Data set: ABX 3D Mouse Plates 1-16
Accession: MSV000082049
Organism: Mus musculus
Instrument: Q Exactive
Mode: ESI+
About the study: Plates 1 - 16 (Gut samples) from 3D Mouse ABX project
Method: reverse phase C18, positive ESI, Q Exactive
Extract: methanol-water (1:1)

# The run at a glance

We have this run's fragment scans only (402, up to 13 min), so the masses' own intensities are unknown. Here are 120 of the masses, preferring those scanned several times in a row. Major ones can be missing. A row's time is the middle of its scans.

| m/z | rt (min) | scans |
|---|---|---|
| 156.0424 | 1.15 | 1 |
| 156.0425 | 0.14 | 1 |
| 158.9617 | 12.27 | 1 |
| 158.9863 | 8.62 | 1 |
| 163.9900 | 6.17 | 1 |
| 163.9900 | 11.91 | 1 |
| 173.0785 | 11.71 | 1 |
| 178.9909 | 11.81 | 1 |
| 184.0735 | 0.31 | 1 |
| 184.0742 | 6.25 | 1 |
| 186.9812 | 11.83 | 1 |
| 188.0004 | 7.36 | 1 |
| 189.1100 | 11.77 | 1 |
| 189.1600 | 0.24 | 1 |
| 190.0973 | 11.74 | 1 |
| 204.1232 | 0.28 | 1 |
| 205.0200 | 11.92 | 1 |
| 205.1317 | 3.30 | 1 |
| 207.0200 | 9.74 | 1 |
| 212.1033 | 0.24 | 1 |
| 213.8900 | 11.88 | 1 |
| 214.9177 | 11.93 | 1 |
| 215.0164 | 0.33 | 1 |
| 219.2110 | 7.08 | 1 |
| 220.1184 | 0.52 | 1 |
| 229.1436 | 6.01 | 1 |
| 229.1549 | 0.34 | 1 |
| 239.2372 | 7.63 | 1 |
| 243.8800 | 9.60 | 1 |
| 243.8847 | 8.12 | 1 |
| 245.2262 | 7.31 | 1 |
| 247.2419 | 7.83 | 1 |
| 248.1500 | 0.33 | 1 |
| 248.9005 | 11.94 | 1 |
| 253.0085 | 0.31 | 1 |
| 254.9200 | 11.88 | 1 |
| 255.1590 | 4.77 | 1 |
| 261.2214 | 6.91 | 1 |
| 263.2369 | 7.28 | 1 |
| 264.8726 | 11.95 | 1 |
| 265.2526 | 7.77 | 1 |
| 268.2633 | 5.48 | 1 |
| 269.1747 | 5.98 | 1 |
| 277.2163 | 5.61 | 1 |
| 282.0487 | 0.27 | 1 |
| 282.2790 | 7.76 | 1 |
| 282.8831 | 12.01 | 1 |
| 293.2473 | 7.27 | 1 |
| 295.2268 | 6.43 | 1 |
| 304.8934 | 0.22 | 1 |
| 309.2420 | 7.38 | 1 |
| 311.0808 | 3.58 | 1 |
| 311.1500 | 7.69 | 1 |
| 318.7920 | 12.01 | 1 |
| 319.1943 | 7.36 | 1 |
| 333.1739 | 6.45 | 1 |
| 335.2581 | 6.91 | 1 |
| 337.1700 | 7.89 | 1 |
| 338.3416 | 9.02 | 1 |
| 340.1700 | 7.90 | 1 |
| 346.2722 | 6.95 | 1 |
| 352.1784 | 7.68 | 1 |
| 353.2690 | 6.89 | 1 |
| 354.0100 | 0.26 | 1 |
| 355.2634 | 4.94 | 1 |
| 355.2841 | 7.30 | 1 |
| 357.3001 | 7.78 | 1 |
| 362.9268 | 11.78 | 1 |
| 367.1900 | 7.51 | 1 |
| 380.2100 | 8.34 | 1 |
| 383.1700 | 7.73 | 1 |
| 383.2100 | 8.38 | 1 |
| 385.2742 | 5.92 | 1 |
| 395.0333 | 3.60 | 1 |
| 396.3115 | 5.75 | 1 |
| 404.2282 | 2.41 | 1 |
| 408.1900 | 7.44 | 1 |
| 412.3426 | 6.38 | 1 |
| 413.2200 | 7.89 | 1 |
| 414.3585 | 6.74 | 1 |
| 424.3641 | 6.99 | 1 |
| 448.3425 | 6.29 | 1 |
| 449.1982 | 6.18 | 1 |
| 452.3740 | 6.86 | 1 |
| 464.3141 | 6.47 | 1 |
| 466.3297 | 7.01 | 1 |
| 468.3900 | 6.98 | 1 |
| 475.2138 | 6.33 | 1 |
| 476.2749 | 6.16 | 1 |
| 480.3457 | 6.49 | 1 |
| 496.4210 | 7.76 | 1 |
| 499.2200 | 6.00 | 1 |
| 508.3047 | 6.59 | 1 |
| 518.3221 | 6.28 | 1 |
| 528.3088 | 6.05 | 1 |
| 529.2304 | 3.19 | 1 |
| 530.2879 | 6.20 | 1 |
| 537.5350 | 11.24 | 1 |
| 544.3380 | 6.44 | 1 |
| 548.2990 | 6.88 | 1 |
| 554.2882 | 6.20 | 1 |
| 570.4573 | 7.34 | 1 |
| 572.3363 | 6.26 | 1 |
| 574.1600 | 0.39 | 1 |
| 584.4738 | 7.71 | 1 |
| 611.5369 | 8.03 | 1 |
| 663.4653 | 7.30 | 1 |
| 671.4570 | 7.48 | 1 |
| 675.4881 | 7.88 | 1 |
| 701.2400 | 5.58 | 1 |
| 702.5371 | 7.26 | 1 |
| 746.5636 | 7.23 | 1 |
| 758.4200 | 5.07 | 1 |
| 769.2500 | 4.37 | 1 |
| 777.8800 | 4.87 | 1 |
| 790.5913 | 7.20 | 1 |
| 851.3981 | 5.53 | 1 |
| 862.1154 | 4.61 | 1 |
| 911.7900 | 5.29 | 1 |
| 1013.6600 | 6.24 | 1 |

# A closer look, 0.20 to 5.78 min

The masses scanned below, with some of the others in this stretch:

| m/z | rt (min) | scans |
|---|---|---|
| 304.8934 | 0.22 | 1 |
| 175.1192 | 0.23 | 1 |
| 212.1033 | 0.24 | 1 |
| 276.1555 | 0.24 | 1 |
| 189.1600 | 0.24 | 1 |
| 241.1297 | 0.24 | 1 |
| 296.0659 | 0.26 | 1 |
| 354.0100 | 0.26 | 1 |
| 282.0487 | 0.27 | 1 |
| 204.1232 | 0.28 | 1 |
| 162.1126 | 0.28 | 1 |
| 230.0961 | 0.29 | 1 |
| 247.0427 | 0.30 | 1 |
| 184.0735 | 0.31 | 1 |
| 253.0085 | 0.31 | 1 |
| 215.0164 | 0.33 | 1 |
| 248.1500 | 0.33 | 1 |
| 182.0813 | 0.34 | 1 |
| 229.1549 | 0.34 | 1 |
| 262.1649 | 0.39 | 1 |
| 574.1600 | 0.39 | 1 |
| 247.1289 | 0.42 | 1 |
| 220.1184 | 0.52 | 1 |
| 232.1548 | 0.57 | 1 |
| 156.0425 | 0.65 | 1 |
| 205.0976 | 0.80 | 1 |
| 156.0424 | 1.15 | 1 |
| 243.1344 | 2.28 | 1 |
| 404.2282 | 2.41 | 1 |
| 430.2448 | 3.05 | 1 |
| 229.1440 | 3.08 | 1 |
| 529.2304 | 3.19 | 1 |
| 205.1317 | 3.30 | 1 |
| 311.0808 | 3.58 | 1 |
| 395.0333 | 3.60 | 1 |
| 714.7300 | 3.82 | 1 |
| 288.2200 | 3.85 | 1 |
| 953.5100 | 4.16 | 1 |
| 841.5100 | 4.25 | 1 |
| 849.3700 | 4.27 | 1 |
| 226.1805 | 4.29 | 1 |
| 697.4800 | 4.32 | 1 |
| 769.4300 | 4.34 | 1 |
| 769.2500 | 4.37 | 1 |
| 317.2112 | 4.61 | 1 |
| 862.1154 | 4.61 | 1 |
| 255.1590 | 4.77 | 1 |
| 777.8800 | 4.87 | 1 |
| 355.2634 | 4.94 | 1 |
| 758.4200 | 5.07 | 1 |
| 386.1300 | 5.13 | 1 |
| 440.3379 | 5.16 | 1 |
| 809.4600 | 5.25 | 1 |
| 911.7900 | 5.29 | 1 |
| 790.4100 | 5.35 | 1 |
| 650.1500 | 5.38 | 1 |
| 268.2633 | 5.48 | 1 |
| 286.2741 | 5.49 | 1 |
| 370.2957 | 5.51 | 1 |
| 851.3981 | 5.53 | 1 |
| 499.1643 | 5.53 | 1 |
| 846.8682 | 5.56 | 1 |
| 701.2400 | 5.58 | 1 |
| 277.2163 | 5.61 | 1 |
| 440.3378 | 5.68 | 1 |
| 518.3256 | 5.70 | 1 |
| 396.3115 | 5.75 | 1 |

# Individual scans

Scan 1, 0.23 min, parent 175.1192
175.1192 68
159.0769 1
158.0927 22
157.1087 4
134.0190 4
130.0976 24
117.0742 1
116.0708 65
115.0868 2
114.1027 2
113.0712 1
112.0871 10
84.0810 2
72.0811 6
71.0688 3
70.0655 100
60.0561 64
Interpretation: C6H14N4O2, seen as [M+H]+. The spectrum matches Arginine, N=C(N)NCCCC(N)C(=O)O (MSI level 2). No standard was run, so an isomer is possible. Class: Organic acids and derivatives > Carboxylic acids and derivatives.
Fragment ions: 175.1192: precursor; 158.0927: C6H12N3O2+; 157.1087: C6H13N4O+; 130.0976: C5H12N3O+; 116.0708: C5H10NO2+ (piece *CCCC(N)C(=O)O); 115.0868: C5H11N2O+; 114.1027: C5H12N3+; 113.0712: C5H9N2O+; 112.0871: C5H10N3+; 72.0811: C4H10N+; 70.0655: C4H8N+

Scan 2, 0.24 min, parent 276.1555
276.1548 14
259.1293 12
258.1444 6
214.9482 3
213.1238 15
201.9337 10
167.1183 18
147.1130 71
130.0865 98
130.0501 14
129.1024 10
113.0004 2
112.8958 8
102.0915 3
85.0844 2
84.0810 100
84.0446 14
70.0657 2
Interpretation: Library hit: NC(CCCCNC(=O)CCC(N)C(=O)O)C(=O)O; C11H21N3O5; [M+H]+. Regioisomers cannot be ruled out by MS2.
Fragment ions: 276.1548: precursor; 259.1293: C11H19N2O5+; 258.1444: C11H20N3O4+; 213.1238: C10H17N2O3+; 167.1183: C9H15N2O+; 147.1130: C6H15N2O2+ (piece *NCCCCC(N)C(=O)O); 130.0865: C6H12NO2+ (piece *CCCCC(N)C(=O)O); 130.0501: C5H8NO3+ (piece *C(=O)CCC(N)C(=O)O); 129.1024: C6H13N2O+; 102.0915: C5H12NO+; 84.0810: C5H10N+; 84.0446: C4H6NO+; 70.0657: C4H8N+

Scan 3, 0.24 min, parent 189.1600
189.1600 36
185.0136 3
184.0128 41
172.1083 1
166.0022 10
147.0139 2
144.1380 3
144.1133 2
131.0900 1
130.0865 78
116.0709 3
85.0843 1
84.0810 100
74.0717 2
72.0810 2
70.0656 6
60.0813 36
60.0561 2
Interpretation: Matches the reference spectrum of Nepsilon,nepsilon,nepsilon-trimethyllysine. Formula C9H20N2O2, ion [M+H]+, structure C[N+](C)(C)CCCCC(N)C(=O)[O-]. Isomers are not excluded.
Fragment ions: 189.1600: precursor; 144.1380: C8H18NO+; 130.0865: C6H12NO2+; 84.0810: C5H10N+; 60.0813: C3H10N+ protonated trimethylamine

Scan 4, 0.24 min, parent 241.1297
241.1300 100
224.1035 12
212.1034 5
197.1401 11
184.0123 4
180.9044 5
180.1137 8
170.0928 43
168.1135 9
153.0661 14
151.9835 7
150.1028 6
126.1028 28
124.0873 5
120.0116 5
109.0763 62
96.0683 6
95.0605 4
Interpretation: [M+H]+ of Anserine (C10H16N4O3); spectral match. Cn1cncc1CC(N=C(O)CCN)C(=O)O Stereochemistry is not determined. Class: Organic acids and derivatives / Peptidomimetics.
Fragment ions: 241.1300: precursor; 224.1035: C10H14N3O3+; 212.1034: C9H14N3O3+; 197.1401: C9H17N4O+; 180.1137: C9H14N3O+; 170.0928: C7H12N3O2+; 168.1135: C8H14N3O+; 153.0661: C7H9N2O2+ (piece *C(Cc1cncn1C)C(=O)O); 150.1028: C8H12N3+; 126.1028: C6H12N3+; 124.0873: C6H10N3+; 109.0763: C6H9N2+; 95.0605: C5H7N2+ (piece *Cc1cncn1C)

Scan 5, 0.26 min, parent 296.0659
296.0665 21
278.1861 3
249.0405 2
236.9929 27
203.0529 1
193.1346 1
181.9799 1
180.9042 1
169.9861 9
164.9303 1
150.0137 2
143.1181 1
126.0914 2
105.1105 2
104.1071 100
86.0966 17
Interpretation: [M+K]+ of C8H20NO6P: Glycero-3-phosphocholine, C[N+](C)(C)CCOP(=O)([O-])OCC(O)CO. Likely class: Glycerophospholipids.
Possible structures for C8H20NO6P [M+K]+ (probability): Glycero-3-phosphocholine, C[N+](C)(C)CCOP(=O)([O-])OCC(O)CO: 0.94; none of these: 0.06
Fragment ions: 296.0665: precursor; 236.9929: C5H11KO6P+ (piece *CCOP(=O)([O-])OCC(O)CO); 104.1071: C5H14NO+ choline; 86.0966: C5H12N+

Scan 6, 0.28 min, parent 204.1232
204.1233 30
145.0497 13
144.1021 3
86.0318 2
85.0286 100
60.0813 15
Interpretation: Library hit: Acetylcarnitine; C9H18NO4; [M]+; CC(=O)OC(CC(=O)O)C[N+](C)(C)C. A positional isomer or stereoisomer could give the same spectrum.
Fragment ions: 204.1233: precursor; 145.0497: C6H9O4+ (piece *CC(CC(=O)O)OC(C)=O); 144.1021: C7H14NO2+; 85.0286: C4H5O2+ acylcarnitine marker; 60.0813: C3H10N+ protonated trimethylamine

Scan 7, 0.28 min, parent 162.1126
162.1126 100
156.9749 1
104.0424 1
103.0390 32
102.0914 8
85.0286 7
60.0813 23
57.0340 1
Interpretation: Ion formula C7H16NO3+; adduct and structure open.
Fragment ions: 162.1126: precursor; 103.0390: C4H7O3+; 102.0914: C5H12NO+; 85.0286: C4H5O2+; 60.0813: C3H10N+

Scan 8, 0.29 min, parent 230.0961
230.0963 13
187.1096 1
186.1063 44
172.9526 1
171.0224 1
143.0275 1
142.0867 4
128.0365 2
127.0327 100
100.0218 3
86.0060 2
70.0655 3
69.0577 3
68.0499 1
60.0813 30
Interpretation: [M+H]+ of Ergothioneine (C9H15N3O2S); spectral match. C[N+](C)(C)C(Cc1c[nH]c(=S)[nH]1)C(=O)[O-]. (Organic acids and derivatives > Carboxylic acids and derivatives).
Fragment ions: 230.0963: precursor; 186.1063: C8H16N3S+; 171.0224: C6H7N2O2S+; 143.0275: C5H7N2OS+; 127.0327: C5H7N2S+; 100.0218: C4H6NS+; 86.0060: C3H4NS+; 68.0499: C4H6N+; 60.0813: C3H10N+ protonated trimethylamine

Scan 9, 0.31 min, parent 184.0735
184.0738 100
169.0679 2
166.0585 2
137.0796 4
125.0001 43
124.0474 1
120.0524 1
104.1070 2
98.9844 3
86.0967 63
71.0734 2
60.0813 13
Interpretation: Ion formula C5H15NO4P+; adduct and structure open.
Possible structures for C5H14NO4P [M]+ (probability): Phosphocholine, C[N+](C)(C)CCOP(=O)([O-])O: 0.48; none of these: 0.52
Fragment ions: 184.0738: precursor; 125.0001: C2H6O4P+; 98.9844: H4O4P+; 86.0967: C5H12N+; 60.0813: C3H10N+

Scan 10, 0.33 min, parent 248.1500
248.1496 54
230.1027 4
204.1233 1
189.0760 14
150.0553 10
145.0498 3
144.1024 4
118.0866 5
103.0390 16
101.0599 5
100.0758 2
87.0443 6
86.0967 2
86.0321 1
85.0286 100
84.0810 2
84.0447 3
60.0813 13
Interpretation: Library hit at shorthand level: CAR 4:0;O | C11H21NO5 | [M+H]+. The places of the oxygens and of any double bond are not determined.
Fragment ions: 248.1496: precursor; 189.0760: C8H13O5+; 144.1024: C7H14NO2+; 103.0390: C4H7O3+; 85.0286: C4H5O2+; 60.0813: C3H10N+

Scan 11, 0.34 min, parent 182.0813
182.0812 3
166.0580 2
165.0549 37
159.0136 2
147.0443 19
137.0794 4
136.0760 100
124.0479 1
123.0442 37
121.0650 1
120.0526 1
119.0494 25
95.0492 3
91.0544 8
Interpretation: C9H11NO3, seen as [M+H]+. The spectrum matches Tyrosine, c1(CC(N)C(=O)O)ccc(O)cc1 (MSI level 2). Regioisomers cannot be ruled out by MS2. (Carboxylic acids and derivatives).
Fragment ions: 182.0812: precursor; 165.0549: C9H9O3+; 147.0443: C9H7O2+; 136.0760: C8H10NO+; 123.0442: C7H7O2+; 121.0650: C8H9O+; 119.0494: C8H7O+; 95.0492: C6H7O+; 91.0544: C7H7+

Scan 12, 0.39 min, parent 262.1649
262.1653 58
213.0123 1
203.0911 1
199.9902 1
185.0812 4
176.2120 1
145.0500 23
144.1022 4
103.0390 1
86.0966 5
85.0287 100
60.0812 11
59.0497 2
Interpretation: acylcarnitine; CAR 5:0;O; C12H23NO5; [M+H]+. Only the carbons, unsaturation and extra oxygens of the chain are known.
Fragment ions: 262.1653: precursor; 185.0812: C9H13O4+; 145.0500: C6H9O4+; 86.0966: C5H12N+; 85.0287: C4H5O2+; 60.0812: C3H10N+

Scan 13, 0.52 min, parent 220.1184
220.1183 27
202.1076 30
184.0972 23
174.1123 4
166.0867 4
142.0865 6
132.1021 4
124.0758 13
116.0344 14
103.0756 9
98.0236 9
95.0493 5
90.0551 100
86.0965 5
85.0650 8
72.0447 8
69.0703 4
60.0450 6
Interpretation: [M+H]+ of pantothenic acid (C9H17NO5); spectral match. O=C(O)CCNC(=O)C(O)C(C)(C)CO.
Fragment ions: 220.1183: precursor; 202.1076: C9H16NO4+; 184.0972: C9H14NO3+; 174.1123: C8H16NO3+; 166.0867: C9H12NO2+; 142.0865: C7H12NO2+; 124.0758: C7H10NO+; 116.0344: C4H6NO3+ (piece *C(=O)NCCC(=O)O); 103.0756: C5H11O2+ (piece *C(O)C(C)(C)CO); 98.0236: C4H4NO2+; 95.0493: C6H7O+; 90.0551: C3H8NO2+; 86.0965: C5H12N+; 85.0650: C5H9O+; 72.0447: C3H6NO+; 69.0703: C5H9+

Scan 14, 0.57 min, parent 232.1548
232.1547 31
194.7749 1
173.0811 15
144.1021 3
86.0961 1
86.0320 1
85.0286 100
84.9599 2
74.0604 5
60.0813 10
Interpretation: Fragments are those of a acylcarnitine. Mass fits CAR 4:0, C11H21NO4, as [M+H]+.
Fragment ions: 232.1547: precursor; 173.0811: C8H13O4+; 85.0286: C4H5O2+; 74.0604: C3H8NO+; 60.0813: C3H10N+

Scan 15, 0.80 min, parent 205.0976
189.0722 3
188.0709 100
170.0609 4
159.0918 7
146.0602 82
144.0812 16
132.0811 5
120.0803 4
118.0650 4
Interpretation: Level 2: Tryptophan | C11H12N2O2 | [M+H]+ | NC(Cc1c[nH]c2ccccc12)C(=O)O The isomer O=C(O)CNCc1c[nH]c2ccccc12 fits about as well. Belongs to Organoheterocyclic compounds / Indoles and derivatives.
Fragment ions: 188.0709: C11H10NO2+; 170.0609: C11H8NO+; 159.0918: C10H11N2+; 146.0602: C9H8NO+; 144.0812: C10H10N+; 132.0811: C9H10N+; 118.0650: C8H8N+

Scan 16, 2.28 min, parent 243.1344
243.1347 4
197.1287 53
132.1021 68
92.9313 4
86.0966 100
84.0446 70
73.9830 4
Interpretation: Ion formula C11H19N2O4+; adduct and structure open.
Fragment ions: 243.1347: precursor; 197.1287: C10H17N2O2+; 132.1021: C6H14NO2+; 86.0966: C5H12N+; 84.0446: C4H6NO+

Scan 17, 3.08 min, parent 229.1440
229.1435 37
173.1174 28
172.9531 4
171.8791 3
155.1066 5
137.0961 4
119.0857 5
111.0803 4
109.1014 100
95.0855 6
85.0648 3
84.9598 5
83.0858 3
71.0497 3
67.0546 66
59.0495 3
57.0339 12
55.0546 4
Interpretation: Likely formula C12H20O4 ([M+H]+, ion C12H21O4+).
Fragment ions: 229.1435: precursor; 173.1174: C9H17O3+; 155.1066: C9H15O2+; 119.0857: C9H11+; 111.0803: C7H11O+; 109.1014: C8H13+; 95.0855: C7H11+; 67.0546: C5H7+; 57.0339: C3H5O+

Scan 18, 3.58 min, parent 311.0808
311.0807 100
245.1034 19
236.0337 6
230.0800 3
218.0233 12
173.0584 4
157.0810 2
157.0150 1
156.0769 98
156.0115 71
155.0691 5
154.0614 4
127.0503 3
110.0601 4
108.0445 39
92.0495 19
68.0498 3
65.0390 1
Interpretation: Level 2: Sulfadimethoxine | C12H14N4O4S | [M+H]+ | COc1cc(NS(=O)(=O)c2ccc(N)cc2)nc(OC)n1 The spectrum does not separate it from Sulfadoxine (COc1ncnc(NS(=O)(=O)c2ccc(N)cc2)c1OC). Belongs to Benzene and substituted derivatives.
Fragment ions: 311.0807: precursor; 245.1034: C12H13N4O2+; 218.0233: C6H8N3O4S+; 156.0769: C6H10N3O2+; 156.0115: C6H6NO2S+; 154.0614: C6H8N3O2+; 127.0503: C5H7N2O2+; 110.0601: C6H8NO+; 108.0445: C6H6NO+; 92.0495: C6H6N+; 65.0390: C5H5+

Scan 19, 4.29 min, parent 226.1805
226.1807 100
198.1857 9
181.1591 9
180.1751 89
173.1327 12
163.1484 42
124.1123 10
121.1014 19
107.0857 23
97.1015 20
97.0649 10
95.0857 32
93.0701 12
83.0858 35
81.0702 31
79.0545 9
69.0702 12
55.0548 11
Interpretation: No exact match. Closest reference: FA 13:1;O2 ([M+H-H2O]+ 227.1642), shifted by -0.9840 (+HN -O). 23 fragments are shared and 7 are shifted. Ion formula C13H24NO2+. Likely change: O replaced by NH (such as acid to amide). The formula is firmer than the structure.
Fragment ions: 226.1807: precursor; 181.1591: C12H21O+; 180.1751: C12H22N+; 163.1484: C12H19+; 124.1123: C8H14N+; 121.1014: C9H13+; 107.0857: C8H11+; 97.1015: C7H13+; 97.0649: C6H9O+; 95.0857: C7H11+; 93.0701: C7H9+; 83.0858: C6H11+; 81.0702: C6H9+; 79.0545: C6H7+; 69.0702: C5H9+; 55.0548: C4H7+

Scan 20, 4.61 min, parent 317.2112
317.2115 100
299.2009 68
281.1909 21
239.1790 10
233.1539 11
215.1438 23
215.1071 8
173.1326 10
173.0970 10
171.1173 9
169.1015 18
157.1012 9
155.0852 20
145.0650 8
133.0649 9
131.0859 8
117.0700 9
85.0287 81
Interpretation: Best ion formula, uncertain: C20H29O3+.
Fragment ions: 317.2115: precursor; 299.2009: C20H27O2+; 281.1909: C20H25O+; 239.1790: C18H23+; 233.1539: C15H21O2+; 215.1438: C15H19O+; 215.1071: C14H15O2+; 173.1326: C13H17+; 173.0970: C12H13O+; 171.1173: C13H15+; 169.1015: C13H13+; 157.1012: C12H13+; 155.0852: C12H11+; 145.0650: C10H9O+; 133.0649: C9H9O+; 131.0859: C10H11+; 117.0700: C9H9+; 85.0287: C4H5O2+

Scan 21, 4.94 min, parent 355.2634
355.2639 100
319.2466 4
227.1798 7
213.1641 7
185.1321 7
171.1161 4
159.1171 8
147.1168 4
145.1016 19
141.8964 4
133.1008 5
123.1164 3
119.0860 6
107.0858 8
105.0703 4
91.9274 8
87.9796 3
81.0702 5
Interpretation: Ion formula C24H35O2+; adduct and structure open.
Possible structures for C24H38O4 [M+H-2H2O]+ (probability): Apocholic acid, CC(CCC(=O)O)C1CCC2=C3CCC4CC(O)CCC4(C)C3CC(O)C21C: 0.26; 7alpha,12alpha-Dihydroxy-5beta-chol-2-en-24-oic Acid, CC(CCC(=O)O)C1CCC2C3C(O)CC4CC=CCC4(C)C3CC(O)C12C: 0.08; none of these: 0.66
Fragment ions: 355.2639: precursor; 227.1798: C17H23+; 213.1641: C16H21+; 185.1321: C14H17+; 159.1171: C12H15+; 147.1168: C11H15+; 145.1016: C11H13+; 133.1008: C10H13+; 123.1164: C9H15+; 119.0860: C9H11+; 107.0858: C8H11+; 105.0703: C8H9+; 81.0702: C6H9+

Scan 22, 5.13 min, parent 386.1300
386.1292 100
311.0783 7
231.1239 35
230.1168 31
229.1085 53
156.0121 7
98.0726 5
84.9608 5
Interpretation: Likely formula C18H19N5O3S ([M+H]+, ion C18H20N5O3S+). Likely class: Benzene and substituted derivatives.
Possible structures for C18H19N5O3S [M+H]+ (probability): Nc1ccc(S(=O)(=O)Nc2nc3ccccc3nc2N2CCOCC2)cc1: 0.11; none of these: 0.89
Fragment ions: 386.1292: precursor; 231.1239: C12H15N4O+; 230.1168: C12H14N4O+•; 229.1085: C12H13N4O+; 156.0121: C6H6NO2S+

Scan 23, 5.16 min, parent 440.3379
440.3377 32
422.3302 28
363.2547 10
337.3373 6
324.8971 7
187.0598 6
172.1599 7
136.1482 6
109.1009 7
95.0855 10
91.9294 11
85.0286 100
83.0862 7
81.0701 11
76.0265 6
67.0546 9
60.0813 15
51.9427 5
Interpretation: Fragments are those of a acylcarnitine. Mass fits CAR 18:2;O, C25H45NO5, as [M+H]+. Only the carbons, unsaturation and extra oxygens of the chain are known.
Fragment ions: 440.3377: precursor; 363.2547: C22H35O4+; 187.0598: C8H11O5+; 109.1009: C8H13+; 95.0855: C7H11+; 85.0286: C4H5O2+; 83.0862: C6H11+; 81.0701: C6H9+; 67.0546: C5H7+; 60.0813: C3H10N+

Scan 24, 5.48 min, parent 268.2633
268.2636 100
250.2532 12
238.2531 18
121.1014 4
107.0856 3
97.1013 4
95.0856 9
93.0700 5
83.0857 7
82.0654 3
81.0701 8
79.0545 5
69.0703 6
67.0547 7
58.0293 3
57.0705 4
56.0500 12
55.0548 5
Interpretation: Ion formula C17H34NO+; adduct and structure open.
Fragment ions: 268.2636: precursor; 250.2532: C17H32N+; 238.2531: C16H32N+; 121.1014: C9H13+; 107.0856: C8H11+; 97.1013: C7H13+; 95.0856: C7H11+; 93.0700: C7H9+; 83.0857: C6H11+; 82.0654: C5H8N+; 81.0701: C6H9+; 79.0545: C6H7+; 69.0703: C5H9+; 67.0547: C5H7+; 58.0293: C2H4NO+; 57.0705: C4H9+; 56.0500: C3H6N+; 55.0548: C4H7+

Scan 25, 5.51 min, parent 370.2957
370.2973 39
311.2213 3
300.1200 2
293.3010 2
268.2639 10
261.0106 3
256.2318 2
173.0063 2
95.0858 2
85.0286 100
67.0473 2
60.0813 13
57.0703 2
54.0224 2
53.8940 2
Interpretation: Lipid: CAR 14:1 (C21H39NO4, [M+H]+).
Fragment ions: 370.2973: precursor; 268.2639: C17H34NO+; 85.0286: C4H5O2+; 60.0813: C3H10N+

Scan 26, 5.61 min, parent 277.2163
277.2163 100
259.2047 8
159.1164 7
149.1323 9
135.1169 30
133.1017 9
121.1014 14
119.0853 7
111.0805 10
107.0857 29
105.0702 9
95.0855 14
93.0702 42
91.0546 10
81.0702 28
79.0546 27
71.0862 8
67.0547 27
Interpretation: Ion formula C18H29O2+; adduct and structure open. Likely class: Fatty Acyls.
Fragment ions: 277.2163: precursor; 159.1164: C12H15+; 149.1323: C11H17+; 135.1169: C10H15+; 133.1017: C10H13+; 121.1014: C9H13+; 119.0853: C9H11+; 111.0805: C7H11O+; 107.0857: C8H11+; 105.0702: C8H9+; 95.0855: C7H11+; 93.0702: C7H9+; 91.0546: C7H7+; 81.0702: C6H9+; 79.0546: C6H7+; 71.0862: C5H11+; 67.0547: C5H7+

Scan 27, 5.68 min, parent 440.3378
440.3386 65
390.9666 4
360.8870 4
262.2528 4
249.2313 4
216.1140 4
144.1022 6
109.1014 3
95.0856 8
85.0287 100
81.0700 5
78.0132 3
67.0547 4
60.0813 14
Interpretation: Level 3: CAR 18:2;O | C25H45NO5 | [M+H]+. Only the carbons, unsaturation and extra oxygens of the chain are known.
Fragment ions: 440.3386: precursor; 144.1022: C7H14NO2+; 95.0856: C7H11+; 85.0287: C4H5O2+; 81.0700: C6H9+; 67.0547: C5H7+; 60.0813: C3H10N+

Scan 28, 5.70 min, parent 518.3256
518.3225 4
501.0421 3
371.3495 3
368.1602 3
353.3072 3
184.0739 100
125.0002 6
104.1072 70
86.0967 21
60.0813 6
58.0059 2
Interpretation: [M+H]+ of LPC 18:3, C26H48NO7P (rule-based lipid annotation).
Fragment ions: 518.3225: precursor; 184.0739: C5H15NO4P+; 125.0002: C2H6O4P+; 104.1072: C5H14NO+; 86.0967: C5H12N+; 60.0813: C3H10N+

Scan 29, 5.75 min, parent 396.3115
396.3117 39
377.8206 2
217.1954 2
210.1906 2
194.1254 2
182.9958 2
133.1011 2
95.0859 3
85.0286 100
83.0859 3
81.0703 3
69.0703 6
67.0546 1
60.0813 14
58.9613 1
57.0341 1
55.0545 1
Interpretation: Ion formula C23H42NO4+; adduct and structure open. Likely class: Fatty Acyls.
Fragment ions: 396.3117: precursor; 85.0286: C4H5O2+; 69.0703: C5H9+; 60.0813: C3H10N+

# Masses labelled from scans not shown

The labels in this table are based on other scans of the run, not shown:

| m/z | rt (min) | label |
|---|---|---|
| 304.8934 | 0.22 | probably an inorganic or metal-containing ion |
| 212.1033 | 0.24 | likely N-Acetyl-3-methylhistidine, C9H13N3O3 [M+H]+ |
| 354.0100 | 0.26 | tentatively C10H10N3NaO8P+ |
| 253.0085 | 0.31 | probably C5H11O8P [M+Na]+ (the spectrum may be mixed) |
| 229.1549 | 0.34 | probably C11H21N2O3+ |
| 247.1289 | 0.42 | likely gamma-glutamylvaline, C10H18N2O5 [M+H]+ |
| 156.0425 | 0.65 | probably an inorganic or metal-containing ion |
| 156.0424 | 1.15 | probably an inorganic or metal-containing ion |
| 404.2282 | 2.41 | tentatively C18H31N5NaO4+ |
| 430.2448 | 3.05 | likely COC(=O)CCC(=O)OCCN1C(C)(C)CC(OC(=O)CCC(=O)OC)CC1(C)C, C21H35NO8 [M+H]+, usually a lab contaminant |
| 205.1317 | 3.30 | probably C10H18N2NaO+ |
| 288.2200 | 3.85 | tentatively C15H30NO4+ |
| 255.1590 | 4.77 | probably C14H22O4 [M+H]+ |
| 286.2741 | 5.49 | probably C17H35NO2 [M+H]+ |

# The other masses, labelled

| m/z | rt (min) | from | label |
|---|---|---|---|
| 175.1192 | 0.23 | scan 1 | putatively Arginine, C6H14N4O2 [M+H]+ |
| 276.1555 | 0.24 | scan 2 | putatively NC(CCCCNC(=O)CCC(N)C(=O)O)C(=O)O, C11H21N3O5 [M+H]+ |
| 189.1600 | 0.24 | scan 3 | putatively Nepsilon,nepsilon,nepsilon-trimethyllysine, C9H20N2O2 [M+H]+ |
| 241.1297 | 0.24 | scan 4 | putatively Anserine, C10H16N4O3 [M+H]+ |
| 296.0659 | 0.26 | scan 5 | Glycero-3-phosphocholine, C8H20NO6P [M+K]+ |
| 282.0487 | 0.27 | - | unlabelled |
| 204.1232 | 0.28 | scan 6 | putatively Acetylcarnitine, C9H18NO4 [M]+ |
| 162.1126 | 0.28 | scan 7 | C7H16NO3+ |
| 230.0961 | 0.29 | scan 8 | putatively Ergothioneine, C9H15N3O2S [M+H]+ |
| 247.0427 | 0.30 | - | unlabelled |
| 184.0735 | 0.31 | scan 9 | C5H15NO4P+ |
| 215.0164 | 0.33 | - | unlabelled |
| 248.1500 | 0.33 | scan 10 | putatively CAR 4:0;O, C11H21NO5 [M+H]+ |
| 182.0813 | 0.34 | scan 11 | putatively Tyrosine, C9H11NO3 [M+H]+ |
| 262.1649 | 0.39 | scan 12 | CAR 5:0;O, C12H23NO5 [M+H]+ |
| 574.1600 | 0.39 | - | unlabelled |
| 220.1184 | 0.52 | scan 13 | putatively pantothenic acid, C9H17NO5 [M+H]+ |
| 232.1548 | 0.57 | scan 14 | CAR 4:0, C11H21NO4 [M+H]+ |
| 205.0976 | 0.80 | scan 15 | putatively Tryptophan or an isomer, C11H12N2O2 [M+H]+ |
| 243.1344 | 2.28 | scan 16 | C11H19N2O4+ |
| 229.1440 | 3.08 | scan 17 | probably C12H20O4 [M+H]+ |
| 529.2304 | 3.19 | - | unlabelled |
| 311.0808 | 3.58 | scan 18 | putatively Sulfadimethoxine or an isomer, C12H14N4O4S [M+H]+, often an added standard |
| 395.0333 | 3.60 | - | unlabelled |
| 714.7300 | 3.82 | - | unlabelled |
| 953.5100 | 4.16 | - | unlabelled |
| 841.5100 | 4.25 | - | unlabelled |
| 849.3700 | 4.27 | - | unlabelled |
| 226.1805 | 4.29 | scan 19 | C13H24NO2+ |
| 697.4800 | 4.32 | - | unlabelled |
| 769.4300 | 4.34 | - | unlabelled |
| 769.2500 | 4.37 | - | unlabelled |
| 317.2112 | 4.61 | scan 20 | tentatively C20H29O3+ |
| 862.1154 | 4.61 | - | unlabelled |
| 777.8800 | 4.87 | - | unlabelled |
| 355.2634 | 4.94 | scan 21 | C24H35O2+ |
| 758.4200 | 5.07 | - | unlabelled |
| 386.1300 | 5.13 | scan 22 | probably C18H19N5O3S [M+H]+ |
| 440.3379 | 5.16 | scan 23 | CAR 18:2;O, C25H45NO5 [M+H]+ |
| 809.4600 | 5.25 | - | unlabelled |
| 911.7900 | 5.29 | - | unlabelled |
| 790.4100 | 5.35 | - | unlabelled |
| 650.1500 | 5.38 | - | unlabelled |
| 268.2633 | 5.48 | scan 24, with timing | probably [M+H-H2O]+ of the molecule that gives 286.2741 (C17H35NO2) |
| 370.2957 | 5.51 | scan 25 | CAR 14:1, C21H39NO4 [M+H]+ |
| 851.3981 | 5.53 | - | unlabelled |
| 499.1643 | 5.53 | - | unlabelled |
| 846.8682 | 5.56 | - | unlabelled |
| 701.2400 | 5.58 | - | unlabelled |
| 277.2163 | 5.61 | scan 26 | C18H29O2+ |
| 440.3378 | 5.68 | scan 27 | CAR 18:2;O, C25H45NO5 [M+H]+ |
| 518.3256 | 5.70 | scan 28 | LPC 18:3, C26H48NO7P [M+H]+ |
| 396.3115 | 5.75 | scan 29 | C23H42NO4+ |

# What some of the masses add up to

- At 5.49 min, 2 masses probably come from one molecule, C17H35NO2: 286.2741 [M+H]+ and 268.2633 [M+H-H2O]+.